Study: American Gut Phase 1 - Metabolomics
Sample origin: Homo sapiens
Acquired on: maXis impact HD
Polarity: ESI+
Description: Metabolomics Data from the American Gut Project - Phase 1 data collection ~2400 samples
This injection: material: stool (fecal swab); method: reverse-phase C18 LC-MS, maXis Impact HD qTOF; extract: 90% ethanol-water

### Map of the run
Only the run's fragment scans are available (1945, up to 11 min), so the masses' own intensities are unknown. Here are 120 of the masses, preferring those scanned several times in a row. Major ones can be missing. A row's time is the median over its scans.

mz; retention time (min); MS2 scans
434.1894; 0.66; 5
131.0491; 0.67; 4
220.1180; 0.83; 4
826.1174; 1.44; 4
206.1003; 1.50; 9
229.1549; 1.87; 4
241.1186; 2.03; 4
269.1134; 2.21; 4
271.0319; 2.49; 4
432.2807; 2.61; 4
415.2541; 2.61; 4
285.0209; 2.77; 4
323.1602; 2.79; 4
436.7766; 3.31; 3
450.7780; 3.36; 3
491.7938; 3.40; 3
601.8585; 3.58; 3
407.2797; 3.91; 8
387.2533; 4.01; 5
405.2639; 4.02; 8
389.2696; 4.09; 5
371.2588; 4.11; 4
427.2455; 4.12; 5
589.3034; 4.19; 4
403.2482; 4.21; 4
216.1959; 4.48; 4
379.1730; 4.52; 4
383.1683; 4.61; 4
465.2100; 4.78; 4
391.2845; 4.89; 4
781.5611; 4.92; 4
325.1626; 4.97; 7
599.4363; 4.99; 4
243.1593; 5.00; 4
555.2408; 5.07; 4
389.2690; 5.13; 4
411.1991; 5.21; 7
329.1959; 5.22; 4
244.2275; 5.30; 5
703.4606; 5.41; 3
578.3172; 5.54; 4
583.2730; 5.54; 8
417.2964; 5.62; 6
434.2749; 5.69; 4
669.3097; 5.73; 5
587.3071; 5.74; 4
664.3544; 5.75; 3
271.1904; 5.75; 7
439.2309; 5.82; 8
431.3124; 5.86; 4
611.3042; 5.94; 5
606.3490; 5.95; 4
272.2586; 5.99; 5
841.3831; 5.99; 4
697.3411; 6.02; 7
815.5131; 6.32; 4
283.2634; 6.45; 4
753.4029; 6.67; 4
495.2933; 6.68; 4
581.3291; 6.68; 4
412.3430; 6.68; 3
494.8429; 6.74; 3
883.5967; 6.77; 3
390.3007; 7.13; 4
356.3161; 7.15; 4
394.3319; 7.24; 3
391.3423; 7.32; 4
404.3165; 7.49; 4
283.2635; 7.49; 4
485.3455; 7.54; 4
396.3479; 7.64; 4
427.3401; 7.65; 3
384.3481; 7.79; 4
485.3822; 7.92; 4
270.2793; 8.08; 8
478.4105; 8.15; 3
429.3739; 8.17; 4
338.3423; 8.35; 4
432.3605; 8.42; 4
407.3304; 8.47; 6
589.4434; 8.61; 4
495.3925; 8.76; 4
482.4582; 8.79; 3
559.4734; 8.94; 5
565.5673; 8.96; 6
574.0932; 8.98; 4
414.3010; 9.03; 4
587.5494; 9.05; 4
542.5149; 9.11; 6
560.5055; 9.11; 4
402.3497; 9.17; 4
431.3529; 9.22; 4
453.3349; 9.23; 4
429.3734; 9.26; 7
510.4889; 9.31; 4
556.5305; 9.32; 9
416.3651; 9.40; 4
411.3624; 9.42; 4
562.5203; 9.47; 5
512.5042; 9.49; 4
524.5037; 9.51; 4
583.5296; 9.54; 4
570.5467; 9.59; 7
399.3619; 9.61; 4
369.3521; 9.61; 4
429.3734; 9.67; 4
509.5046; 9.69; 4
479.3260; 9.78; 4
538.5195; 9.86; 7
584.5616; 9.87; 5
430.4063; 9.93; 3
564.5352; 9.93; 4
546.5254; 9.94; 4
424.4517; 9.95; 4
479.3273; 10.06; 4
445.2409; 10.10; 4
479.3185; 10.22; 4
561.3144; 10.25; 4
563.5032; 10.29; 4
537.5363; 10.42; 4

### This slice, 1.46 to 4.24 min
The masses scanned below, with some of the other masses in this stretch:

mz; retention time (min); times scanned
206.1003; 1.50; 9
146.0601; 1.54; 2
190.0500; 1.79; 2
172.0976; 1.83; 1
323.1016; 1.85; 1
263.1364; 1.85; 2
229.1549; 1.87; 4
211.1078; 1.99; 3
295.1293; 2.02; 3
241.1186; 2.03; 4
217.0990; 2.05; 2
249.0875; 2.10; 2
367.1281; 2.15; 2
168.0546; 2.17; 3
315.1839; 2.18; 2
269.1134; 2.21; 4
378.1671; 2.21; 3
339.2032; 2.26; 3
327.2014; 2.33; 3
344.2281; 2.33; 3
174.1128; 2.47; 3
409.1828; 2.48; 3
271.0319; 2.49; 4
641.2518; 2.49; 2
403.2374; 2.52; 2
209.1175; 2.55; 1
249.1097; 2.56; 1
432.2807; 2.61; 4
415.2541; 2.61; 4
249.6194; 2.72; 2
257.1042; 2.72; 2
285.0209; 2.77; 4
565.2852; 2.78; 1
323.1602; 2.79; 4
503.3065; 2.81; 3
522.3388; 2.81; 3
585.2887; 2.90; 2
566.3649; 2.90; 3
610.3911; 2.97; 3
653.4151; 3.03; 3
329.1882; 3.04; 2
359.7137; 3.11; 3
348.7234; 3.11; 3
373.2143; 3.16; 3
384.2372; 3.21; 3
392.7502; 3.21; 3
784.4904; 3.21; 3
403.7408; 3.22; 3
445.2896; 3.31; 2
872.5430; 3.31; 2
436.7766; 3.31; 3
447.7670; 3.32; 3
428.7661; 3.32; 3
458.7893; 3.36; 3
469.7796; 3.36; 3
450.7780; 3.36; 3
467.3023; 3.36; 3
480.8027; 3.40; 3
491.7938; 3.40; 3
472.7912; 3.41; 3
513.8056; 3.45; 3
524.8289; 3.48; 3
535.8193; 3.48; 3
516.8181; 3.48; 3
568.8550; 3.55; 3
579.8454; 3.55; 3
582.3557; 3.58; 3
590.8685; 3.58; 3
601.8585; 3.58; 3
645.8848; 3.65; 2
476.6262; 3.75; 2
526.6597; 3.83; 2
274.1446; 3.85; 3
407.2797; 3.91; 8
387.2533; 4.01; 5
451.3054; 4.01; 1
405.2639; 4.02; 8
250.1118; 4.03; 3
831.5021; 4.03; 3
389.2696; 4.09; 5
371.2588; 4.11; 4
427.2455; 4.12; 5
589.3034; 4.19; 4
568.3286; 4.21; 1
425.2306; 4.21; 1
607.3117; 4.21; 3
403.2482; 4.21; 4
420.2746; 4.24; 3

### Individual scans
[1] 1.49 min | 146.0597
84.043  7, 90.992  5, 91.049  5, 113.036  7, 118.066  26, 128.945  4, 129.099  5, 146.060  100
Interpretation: Ion formula probably C9H8NO+. This scan alone may not settle the call.

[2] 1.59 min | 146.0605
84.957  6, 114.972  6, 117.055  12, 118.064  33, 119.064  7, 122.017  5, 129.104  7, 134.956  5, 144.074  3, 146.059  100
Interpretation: Ion formula probably C9H8NO+. This scan alone may not settle the call.

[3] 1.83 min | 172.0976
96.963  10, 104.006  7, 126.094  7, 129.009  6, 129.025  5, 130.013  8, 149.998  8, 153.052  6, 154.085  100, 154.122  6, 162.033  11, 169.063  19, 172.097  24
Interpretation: Ion formula probably C8H14NO3+. This scan alone may not settle the call.

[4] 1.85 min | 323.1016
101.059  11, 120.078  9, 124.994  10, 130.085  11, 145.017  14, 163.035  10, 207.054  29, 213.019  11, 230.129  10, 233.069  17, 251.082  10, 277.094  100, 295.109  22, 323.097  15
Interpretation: Ion formula probably C18H15N2O4+. This scan alone may not settle the call.

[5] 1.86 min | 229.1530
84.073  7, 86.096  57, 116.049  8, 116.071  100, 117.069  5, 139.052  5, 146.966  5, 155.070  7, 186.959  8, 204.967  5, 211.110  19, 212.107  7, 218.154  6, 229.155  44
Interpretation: Fragments with one fitting formula: 155.070 C8H11O3+, 116.071 C5H10NO2+, 86.096 C5H12N+. Possible markers: 86.096 (leucine or isoleucine immonium).

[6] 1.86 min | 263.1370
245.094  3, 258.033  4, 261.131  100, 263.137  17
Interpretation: Ion formula probably C12H20N2NaO3+. This ion alone may not settle the call.

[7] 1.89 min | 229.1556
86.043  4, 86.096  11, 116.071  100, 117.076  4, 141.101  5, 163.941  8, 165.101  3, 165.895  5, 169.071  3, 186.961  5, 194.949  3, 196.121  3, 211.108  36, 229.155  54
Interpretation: Ion C11H21N2O3+, likely [M+H]+ of C11H20N2O3; structure open. Likely class: Carboxylic acids and derivatives. This scan alone may not settle the call.
Annotated peaks: 86.096 C5H12N+; 116.071 C5H10NO2+; 229.155 C11H21N2O3+ precursor
Candidates for C11H20N2O3 [M+H]+, with the chance of each: H-Ile-Pro-OH, CCC(C)C(N)C(=O)N1CCCC1C(=O)O (12%); Leucylproline, CC(C)CC(N)C(=O)N1CCCC1C(=O)O (6%); other (82%)

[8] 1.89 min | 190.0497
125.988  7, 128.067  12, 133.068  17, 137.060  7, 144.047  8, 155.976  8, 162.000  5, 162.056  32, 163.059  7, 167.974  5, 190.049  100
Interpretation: Ion formula probably C10H8NO3+.

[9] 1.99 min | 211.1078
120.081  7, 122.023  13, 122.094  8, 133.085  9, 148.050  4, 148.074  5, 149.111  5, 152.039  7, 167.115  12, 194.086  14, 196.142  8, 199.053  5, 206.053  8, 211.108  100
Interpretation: Ion formula C10H15N2O3+; adduct and structure open. This scan alone may not settle the call.

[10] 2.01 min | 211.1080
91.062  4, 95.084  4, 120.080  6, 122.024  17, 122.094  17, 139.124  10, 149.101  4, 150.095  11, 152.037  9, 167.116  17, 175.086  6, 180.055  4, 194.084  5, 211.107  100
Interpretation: Ion formula probably C10H15N2O3+.

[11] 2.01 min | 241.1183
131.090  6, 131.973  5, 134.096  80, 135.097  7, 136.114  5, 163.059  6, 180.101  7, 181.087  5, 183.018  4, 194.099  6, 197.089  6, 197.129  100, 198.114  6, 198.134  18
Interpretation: Ion C11H17N2O4+, likely [M+H]+ of C11H16N2O4; structure open. This scan alone may not settle the call.
Annotated peaks: 134.096 C9H12N+; 180.101 C10H14NO2+ loss of CH3NO2; 197.129 C10H17N2O2+ loss of CO2

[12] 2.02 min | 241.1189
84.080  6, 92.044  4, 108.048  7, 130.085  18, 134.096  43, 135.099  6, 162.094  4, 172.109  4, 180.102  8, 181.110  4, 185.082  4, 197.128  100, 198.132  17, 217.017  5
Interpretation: Ion C11H17N2O4+, likely [M+H]+ of C11H16N2O4; structure open. Likely class: Carboxylic acids and derivatives. This scan alone may not settle the call.
Annotated peaks: 84.080 C5H10N+; 134.096 C9H12N+; 180.102 C10H14NO2+ loss of CH3NO2; 197.128 C10H17N2O2+ loss of CO2
Candidates for C11H16N2O4 [M+H]+, with the chance of each: NC(CCCCn1cccc1C(=O)O)C(=O)O (in silico) (11%); other (89%)

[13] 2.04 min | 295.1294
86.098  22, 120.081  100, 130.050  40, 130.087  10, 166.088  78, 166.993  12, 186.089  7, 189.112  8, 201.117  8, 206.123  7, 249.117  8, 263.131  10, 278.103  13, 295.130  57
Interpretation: Neutral losses: NH3 to 278.103, C5H7NO3 to 166.088. Fragments with one fitting formula: 130.050 C5H8NO3+, 120.081 C8H10N+. Possible markers: 120.081 (phenylalanine immonium).

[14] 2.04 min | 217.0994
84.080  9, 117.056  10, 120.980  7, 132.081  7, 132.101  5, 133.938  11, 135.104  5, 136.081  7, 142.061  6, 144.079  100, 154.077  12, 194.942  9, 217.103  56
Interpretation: Fragments with one fitting formula: 132.101 C6H14NO2+.

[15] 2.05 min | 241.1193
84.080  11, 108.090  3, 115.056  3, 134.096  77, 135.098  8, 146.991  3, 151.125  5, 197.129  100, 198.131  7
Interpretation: Ion formula probably C11H17N2O4+. This scan alone may not settle the call.
Annotated peaks: 84.080 C5H10N+; 134.096 C9H12N+; 197.129 C10H17N2O2+ loss of CO2

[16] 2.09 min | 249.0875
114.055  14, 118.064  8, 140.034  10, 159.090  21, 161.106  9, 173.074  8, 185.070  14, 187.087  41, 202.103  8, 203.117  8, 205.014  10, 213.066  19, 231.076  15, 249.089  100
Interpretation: Neutral losses: H2O to 231.076, 2 H2O to 213.066, CH2O2 + H2O to 185.070. Fragments with one fitting formula: 140.034 C6H6NO3+, 114.055 C5H8NO2+.

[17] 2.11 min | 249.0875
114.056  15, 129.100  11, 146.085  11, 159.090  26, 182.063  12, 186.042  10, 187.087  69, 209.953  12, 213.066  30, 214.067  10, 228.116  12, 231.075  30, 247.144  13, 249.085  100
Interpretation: Ion formula probably C12H13N2O4+.

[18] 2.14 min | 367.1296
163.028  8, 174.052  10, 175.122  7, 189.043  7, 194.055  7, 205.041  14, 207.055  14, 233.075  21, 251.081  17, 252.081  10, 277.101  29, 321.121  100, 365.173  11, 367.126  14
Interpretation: Ion formula probably C20H19N2O5+. This scan alone may not settle the call.

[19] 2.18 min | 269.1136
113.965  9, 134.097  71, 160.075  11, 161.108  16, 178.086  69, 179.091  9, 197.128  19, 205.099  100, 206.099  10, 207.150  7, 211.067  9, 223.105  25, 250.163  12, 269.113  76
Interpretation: Ion C12H17N2O5+, likely [M+H]+ of C12H16N2O5; structure open. This scan alone may not settle the call.
Annotated peaks: 134.097 C9H12N+; 160.075 C10H10NO+; 178.086 C10H12NO2+ loss of C2H5NO3; 197.128 C10H17N2O2+ loss of C2O3; 269.113 C12H17N2O5+ precursor

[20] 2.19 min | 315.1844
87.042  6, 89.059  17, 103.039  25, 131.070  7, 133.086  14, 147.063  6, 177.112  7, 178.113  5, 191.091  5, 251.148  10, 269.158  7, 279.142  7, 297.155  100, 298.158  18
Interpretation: Probably not a sample metabolite as such: magnesium adduct ion, MgC15H31O3S+.

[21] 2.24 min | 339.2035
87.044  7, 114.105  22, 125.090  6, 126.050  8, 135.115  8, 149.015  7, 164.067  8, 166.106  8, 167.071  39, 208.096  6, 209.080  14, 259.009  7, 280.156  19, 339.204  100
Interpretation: Fragments with one fitting formula: 87.044 C4H7O2+.

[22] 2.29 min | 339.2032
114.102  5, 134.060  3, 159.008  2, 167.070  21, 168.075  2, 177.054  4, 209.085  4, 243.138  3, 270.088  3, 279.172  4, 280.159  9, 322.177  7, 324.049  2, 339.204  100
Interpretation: Neutral losses: NH3 to 322.177. Fragments with one fitting formula: 114.102 C5H12N3+.

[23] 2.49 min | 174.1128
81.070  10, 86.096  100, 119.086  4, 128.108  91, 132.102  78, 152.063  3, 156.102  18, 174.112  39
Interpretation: Tentatively N-acetyl-l-leucine, CC(=O)NC(CC(C)C)C(=O)O or a related isomer (C8H15NO3, [M+H]+). Likely class: Carboxylic acids and derivatives.
Annotated peaks: 81.070 C6H9+ loss of C2H7NO3; 86.096 C5H12N+ loss of C3H4O3; 132.102 C6H14NO2+ loss of C2H2O; 156.102 C8H14NO2+ loss of H2O; 174.112 C8H16NO3+ precursor

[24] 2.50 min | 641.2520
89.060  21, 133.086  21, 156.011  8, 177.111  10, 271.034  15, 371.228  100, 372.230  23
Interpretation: Fragments with one fitting formula: 133.086 C6H13O3+, 89.060 C4H9O2+. Possible markers: 133.086 (polyethylene glycol unit), 89.060 (polyethylene glycol unit).

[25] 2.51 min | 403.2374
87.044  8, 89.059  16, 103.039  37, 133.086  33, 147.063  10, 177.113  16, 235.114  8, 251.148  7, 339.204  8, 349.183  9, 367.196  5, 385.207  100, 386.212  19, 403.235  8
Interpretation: Probably not a sample metabolite as such: magnesium adduct ion, MgC14H36N4O6Na+.

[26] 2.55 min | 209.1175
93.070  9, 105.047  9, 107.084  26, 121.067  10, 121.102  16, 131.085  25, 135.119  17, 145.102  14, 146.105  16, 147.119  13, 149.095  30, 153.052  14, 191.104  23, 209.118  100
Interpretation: Ion formula C12H17O3+; adduct and structure open. This scan alone may not settle the call.

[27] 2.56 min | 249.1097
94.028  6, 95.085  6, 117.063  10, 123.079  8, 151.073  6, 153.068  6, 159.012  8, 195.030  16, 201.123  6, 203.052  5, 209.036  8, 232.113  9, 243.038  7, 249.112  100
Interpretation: Unknown.

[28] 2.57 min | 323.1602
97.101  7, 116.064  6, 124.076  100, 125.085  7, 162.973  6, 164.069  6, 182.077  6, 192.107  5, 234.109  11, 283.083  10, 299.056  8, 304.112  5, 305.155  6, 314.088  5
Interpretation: Ion C16H23N2O5+, likely [M+H]+ of C16H22N2O5; structure open.
Annotated peaks: 97.101 C7H13+; 124.076 C7H10NO+

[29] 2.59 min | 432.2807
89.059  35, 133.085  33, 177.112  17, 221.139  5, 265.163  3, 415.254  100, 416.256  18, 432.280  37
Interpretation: [M+NH4]+ of C18H38O10, probably Nonaethylene glycol, OCCOCCOCCOCCOCCOCCOCCOCCOCCO. Likely class: Organooxygen compounds.
Annotated peaks: 89.059 C4H9O2+ (*CCOCCO); 133.085 C6H13O3+ (*CCOCCOCCO); 177.112 C8H17O4+ (*CCOCCOCCOCCO); 221.139 C10H21O5+ (*CCOCCOCCOCCOCCO); 415.254 C18H39O10+ loss of NH3; 432.280 C18H42NO10+ precursor
Candidates for C18H38O10 [M+NH4]+, with the chance of each: Nonaethylene glycol, OCCOCCOCCOCCOCCOCCOCCOCCOCCO (87%); other (13%)

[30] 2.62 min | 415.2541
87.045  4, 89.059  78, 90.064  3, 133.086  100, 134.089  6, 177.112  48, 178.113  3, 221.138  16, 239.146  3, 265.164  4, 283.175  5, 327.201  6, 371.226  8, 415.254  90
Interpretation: Appears at about the same time as scan 29, and together they fit one molecule, C18H38O10, as [M+NH4]+ there and [M+H]+ here. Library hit: Nonaethylene glycol; C18H38O10; [M+H]+; OCCOCCOCCOCCOCCOCCOCCOCCOCCO. Isomers are not excluded. Compound class: Organooxygen compounds.
Annotated peaks: 87.045 C4H7O2+; 89.059 C4H9O2+ (*CCOCCO); 133.086 C6H13O3+ (*CCOCCOCCO); 177.112 C8H17O4+ (*CCOCCOCCOCCO); 221.138 C10H21O5+ (*CCOCCOCCOCCOCCO); 265.164 C12H25O6+ (*CCOCCOCCOCCOCCOCCO); 283.175 C12H27O7+ (*OCCOCCOCCOCCOCCOCCO); 327.201 C14H31O8+ (*OCCOCCOCCOCCOCCOCCOCCO); 371.226 C16H35O9+ loss of C2H4O; 415.254 C18H39O10+ precursor

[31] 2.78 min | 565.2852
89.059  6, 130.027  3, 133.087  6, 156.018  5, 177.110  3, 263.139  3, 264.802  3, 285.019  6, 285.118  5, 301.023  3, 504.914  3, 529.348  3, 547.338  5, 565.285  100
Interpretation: Ion formula probably C24H46NaO13+. This ion alone may not settle the call.

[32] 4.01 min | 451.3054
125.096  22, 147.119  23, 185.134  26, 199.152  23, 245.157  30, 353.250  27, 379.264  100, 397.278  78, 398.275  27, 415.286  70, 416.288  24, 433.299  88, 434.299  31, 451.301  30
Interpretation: Ion formula C26H43O6+; adduct and structure open.

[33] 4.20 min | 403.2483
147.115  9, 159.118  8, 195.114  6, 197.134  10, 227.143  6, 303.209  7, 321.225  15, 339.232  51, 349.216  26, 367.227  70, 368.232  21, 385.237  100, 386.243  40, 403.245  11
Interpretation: Dehydrocholic acid, C24H34O5, [M+H]+, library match (level 2). SMILES CC(CCC(=O)O)C1CCC2C3C(=O)CC4CC(=O)CCC4(C)C3CC(=O)C12C. Compound class: Lipids and lipid-like molecules > Steroids and steroid derivatives.
Annotated peaks: 227.143 C16H19O+; 349.216 C24H29O2+ loss of 3 H2O; 367.227 C24H31O3+ loss of 2 H2O; 385.237 C24H33O4+ loss of H2O; 403.245 C24H35O5+ precursor

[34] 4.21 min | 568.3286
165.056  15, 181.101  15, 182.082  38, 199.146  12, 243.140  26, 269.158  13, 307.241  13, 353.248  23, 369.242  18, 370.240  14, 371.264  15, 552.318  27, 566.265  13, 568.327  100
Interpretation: Ion formula probably C33H46NO7+. This scan alone may not settle the call.

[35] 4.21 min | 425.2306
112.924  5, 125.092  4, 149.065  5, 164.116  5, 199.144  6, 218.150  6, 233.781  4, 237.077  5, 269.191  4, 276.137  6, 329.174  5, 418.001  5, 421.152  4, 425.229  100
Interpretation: Elutes with scan 33, and together they fit one molecule, C24H34O5, as [M+H]+ there and [M+Na]+ here. That would make the ion C24H34NaO5+.

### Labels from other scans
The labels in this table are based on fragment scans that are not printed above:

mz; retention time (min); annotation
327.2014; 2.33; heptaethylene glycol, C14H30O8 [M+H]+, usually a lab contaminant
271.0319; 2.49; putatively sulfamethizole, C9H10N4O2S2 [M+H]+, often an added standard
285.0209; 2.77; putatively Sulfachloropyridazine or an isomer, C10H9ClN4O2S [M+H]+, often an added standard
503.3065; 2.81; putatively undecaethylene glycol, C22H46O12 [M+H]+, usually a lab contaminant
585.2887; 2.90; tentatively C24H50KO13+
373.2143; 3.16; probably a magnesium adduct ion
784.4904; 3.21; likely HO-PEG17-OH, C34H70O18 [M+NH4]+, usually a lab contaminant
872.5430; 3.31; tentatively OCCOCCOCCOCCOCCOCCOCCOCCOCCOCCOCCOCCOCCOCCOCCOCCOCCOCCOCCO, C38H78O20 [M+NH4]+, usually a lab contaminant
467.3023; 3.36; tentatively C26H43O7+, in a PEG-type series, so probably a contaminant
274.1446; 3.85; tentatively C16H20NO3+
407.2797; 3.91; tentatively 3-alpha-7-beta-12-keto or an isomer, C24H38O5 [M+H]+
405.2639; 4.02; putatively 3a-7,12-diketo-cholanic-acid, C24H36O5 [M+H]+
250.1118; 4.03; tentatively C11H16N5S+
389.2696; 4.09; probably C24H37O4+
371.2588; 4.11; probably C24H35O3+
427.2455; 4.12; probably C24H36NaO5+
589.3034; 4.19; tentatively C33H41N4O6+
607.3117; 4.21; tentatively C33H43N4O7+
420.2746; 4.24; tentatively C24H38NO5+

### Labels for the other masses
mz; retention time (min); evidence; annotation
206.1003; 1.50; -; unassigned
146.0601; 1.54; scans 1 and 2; tentatively C9H8NO+
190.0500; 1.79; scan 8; tentatively C10H8NO3+
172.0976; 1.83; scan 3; tentatively C8H14NO3+
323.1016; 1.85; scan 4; tentatively C18H15N2O4+
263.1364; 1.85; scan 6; tentatively C12H20N2NaO3+
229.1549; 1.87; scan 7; probably C11H20N2O3 [M+H]+
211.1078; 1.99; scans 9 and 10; probably C10H15N2O3+
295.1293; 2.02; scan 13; unassigned
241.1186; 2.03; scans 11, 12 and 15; probably C11H16N2O4 [M+H]+
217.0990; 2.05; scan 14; unassigned
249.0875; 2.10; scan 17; tentatively C12H13N2O4+
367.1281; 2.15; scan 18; tentatively C20H19N2O5+
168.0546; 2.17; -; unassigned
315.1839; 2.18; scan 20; probably a magnesium adduct ion
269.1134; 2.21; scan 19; probably C12H16N2O5 [M+H]+
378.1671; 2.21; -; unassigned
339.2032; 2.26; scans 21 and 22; unassigned
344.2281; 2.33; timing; probably [M+NH4]+ of the molecule that gives 327.2014 (heptaethylene glycol), usually a lab contaminant
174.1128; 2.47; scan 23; tentatively N-acetyl-l-leucine or an isomer, C8H15NO3 [M+H]+
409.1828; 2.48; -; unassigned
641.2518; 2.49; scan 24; unassigned
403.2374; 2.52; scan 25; probably a magnesium adduct ion
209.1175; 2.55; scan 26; probably C12H17O3+
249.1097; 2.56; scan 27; unassigned
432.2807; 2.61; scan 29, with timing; probably [M+NH4]+ of the molecule that gives 415.2541 (putatively Nonaethylene glycol), usually a lab contaminant
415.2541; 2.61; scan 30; putatively Nonaethylene glycol, C18H38O10 [M+H]+, usually a lab contaminant
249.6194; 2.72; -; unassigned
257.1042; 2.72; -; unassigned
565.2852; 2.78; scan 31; tentatively C24H46NaO13+
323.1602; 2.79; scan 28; probably C16H22N2O5 [M+H]+
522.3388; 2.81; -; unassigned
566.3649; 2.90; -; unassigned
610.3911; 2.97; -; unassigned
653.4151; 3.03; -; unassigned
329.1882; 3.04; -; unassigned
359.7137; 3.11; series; probably a PEG-type polymer or detergent, in a series with steps of C2H4O
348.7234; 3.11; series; probably a PEG-type polymer or detergent, in a series with steps of C2H4O
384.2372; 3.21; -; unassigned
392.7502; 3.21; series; probably a PEG-type polymer or detergent, in a series with steps of C2H4O
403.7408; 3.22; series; probably a PEG-type polymer or detergent, in a series with steps of C2H4O
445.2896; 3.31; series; probably a PEG-type polymer or detergent, in a series with steps of C2H4O
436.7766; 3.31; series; probably a PEG-type polymer or detergent, in a series with steps of C2H4O
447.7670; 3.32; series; probably a PEG-type polymer or detergent, in a series with steps of C2H4O
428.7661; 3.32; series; probably a PEG-type polymer or detergent, in a series with steps of C2H4O
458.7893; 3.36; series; probably a PEG-type polymer or detergent, in a series with steps of C2H4O
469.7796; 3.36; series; probably a PEG-type polymer or detergent, in a series with steps of C2H4O
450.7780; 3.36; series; probably a PEG-type polymer or detergent, in a series with steps of C2H4O
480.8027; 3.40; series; probably a PEG-type polymer or detergent, in a series with steps of C2H4O
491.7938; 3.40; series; probably a PEG-type polymer or detergent, in a series with steps of C2H4O
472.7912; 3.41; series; probably a PEG-type polymer or detergent, in a series with steps of C2H4O
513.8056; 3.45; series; probably a PEG-type polymer or detergent, in a series with steps of C2H4O
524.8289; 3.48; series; probably a PEG-type polymer or detergent, in a series with steps of C2H4O
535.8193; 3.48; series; probably a PEG-type polymer or detergent, in a series with steps of C2H4O
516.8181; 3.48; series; probably a PEG-type polymer or detergent, in a series with steps of C2H4O
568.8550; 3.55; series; probably a PEG-type polymer or detergent, in a series with steps of C2H4O
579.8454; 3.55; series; probably a PEG-type polymer or detergent, in a series with steps of C2H4O
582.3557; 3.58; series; probably a PEG-type polymer or detergent, in a series with steps of C2H4O
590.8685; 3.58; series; probably a PEG-type polymer or detergent, in a series with steps of C2H4O
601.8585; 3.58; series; probably a PEG-type polymer or detergent, in a series with steps of C2H4O
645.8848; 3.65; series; probably a PEG-type polymer or detergent, in a series with steps of C2H4O
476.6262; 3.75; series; probably a PEG-type polymer or detergent, in a series with steps of C2H4O
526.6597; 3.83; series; probably a PEG-type polymer or detergent, in a series with steps of C2H4O
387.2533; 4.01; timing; probably [M+H-H2O]+ of the molecule that gives 405.2639 (putatively 3a-7,12-diketo-cholanic-acid)
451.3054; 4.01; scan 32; probably C26H43O6+
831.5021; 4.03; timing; probably [2M+Na]+ of the molecule that gives 405.2639 (putatively 3a-7,12-diketo-cholanic-acid)
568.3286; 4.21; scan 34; tentatively C33H46NO7+
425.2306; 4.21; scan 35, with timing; probably [M+Na]+ of the molecule that gives 403.2482 (putatively Dehydrocholic acid)
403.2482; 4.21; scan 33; putatively Dehydrocholic acid, C24H34O5 [M+H]+

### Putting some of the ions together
- At 2.33 min, 2 masses probably come from one molecule, heptaethylene glycol (C14H30O8), usually a lab contaminant: 327.2014 [M+H]+ and 344.2281 [M+NH4]+.
- At 2.61 min, 2 masses probably come from one molecule, putatively Nonaethylene glycol (C18H38O10), usually a lab contaminant: 415.2541 [M+H]+ and 432.2807 [M+NH4]+.
- At 4.02 min, 3 masses probably come from one molecule, putatively 3a-7,12-diketo-cholanic-acid (C24H36O5): 405.2639 [M+H]+, 387.2533 [M+H-H2O]+ and 831.5021 [2M+Na]+.
- At 4.21 min, 2 masses probably come from one molecule, putatively Dehydrocholic acid (C24H34O5): 403.2482 [M+H]+ and 425.2306 [M+Na]+.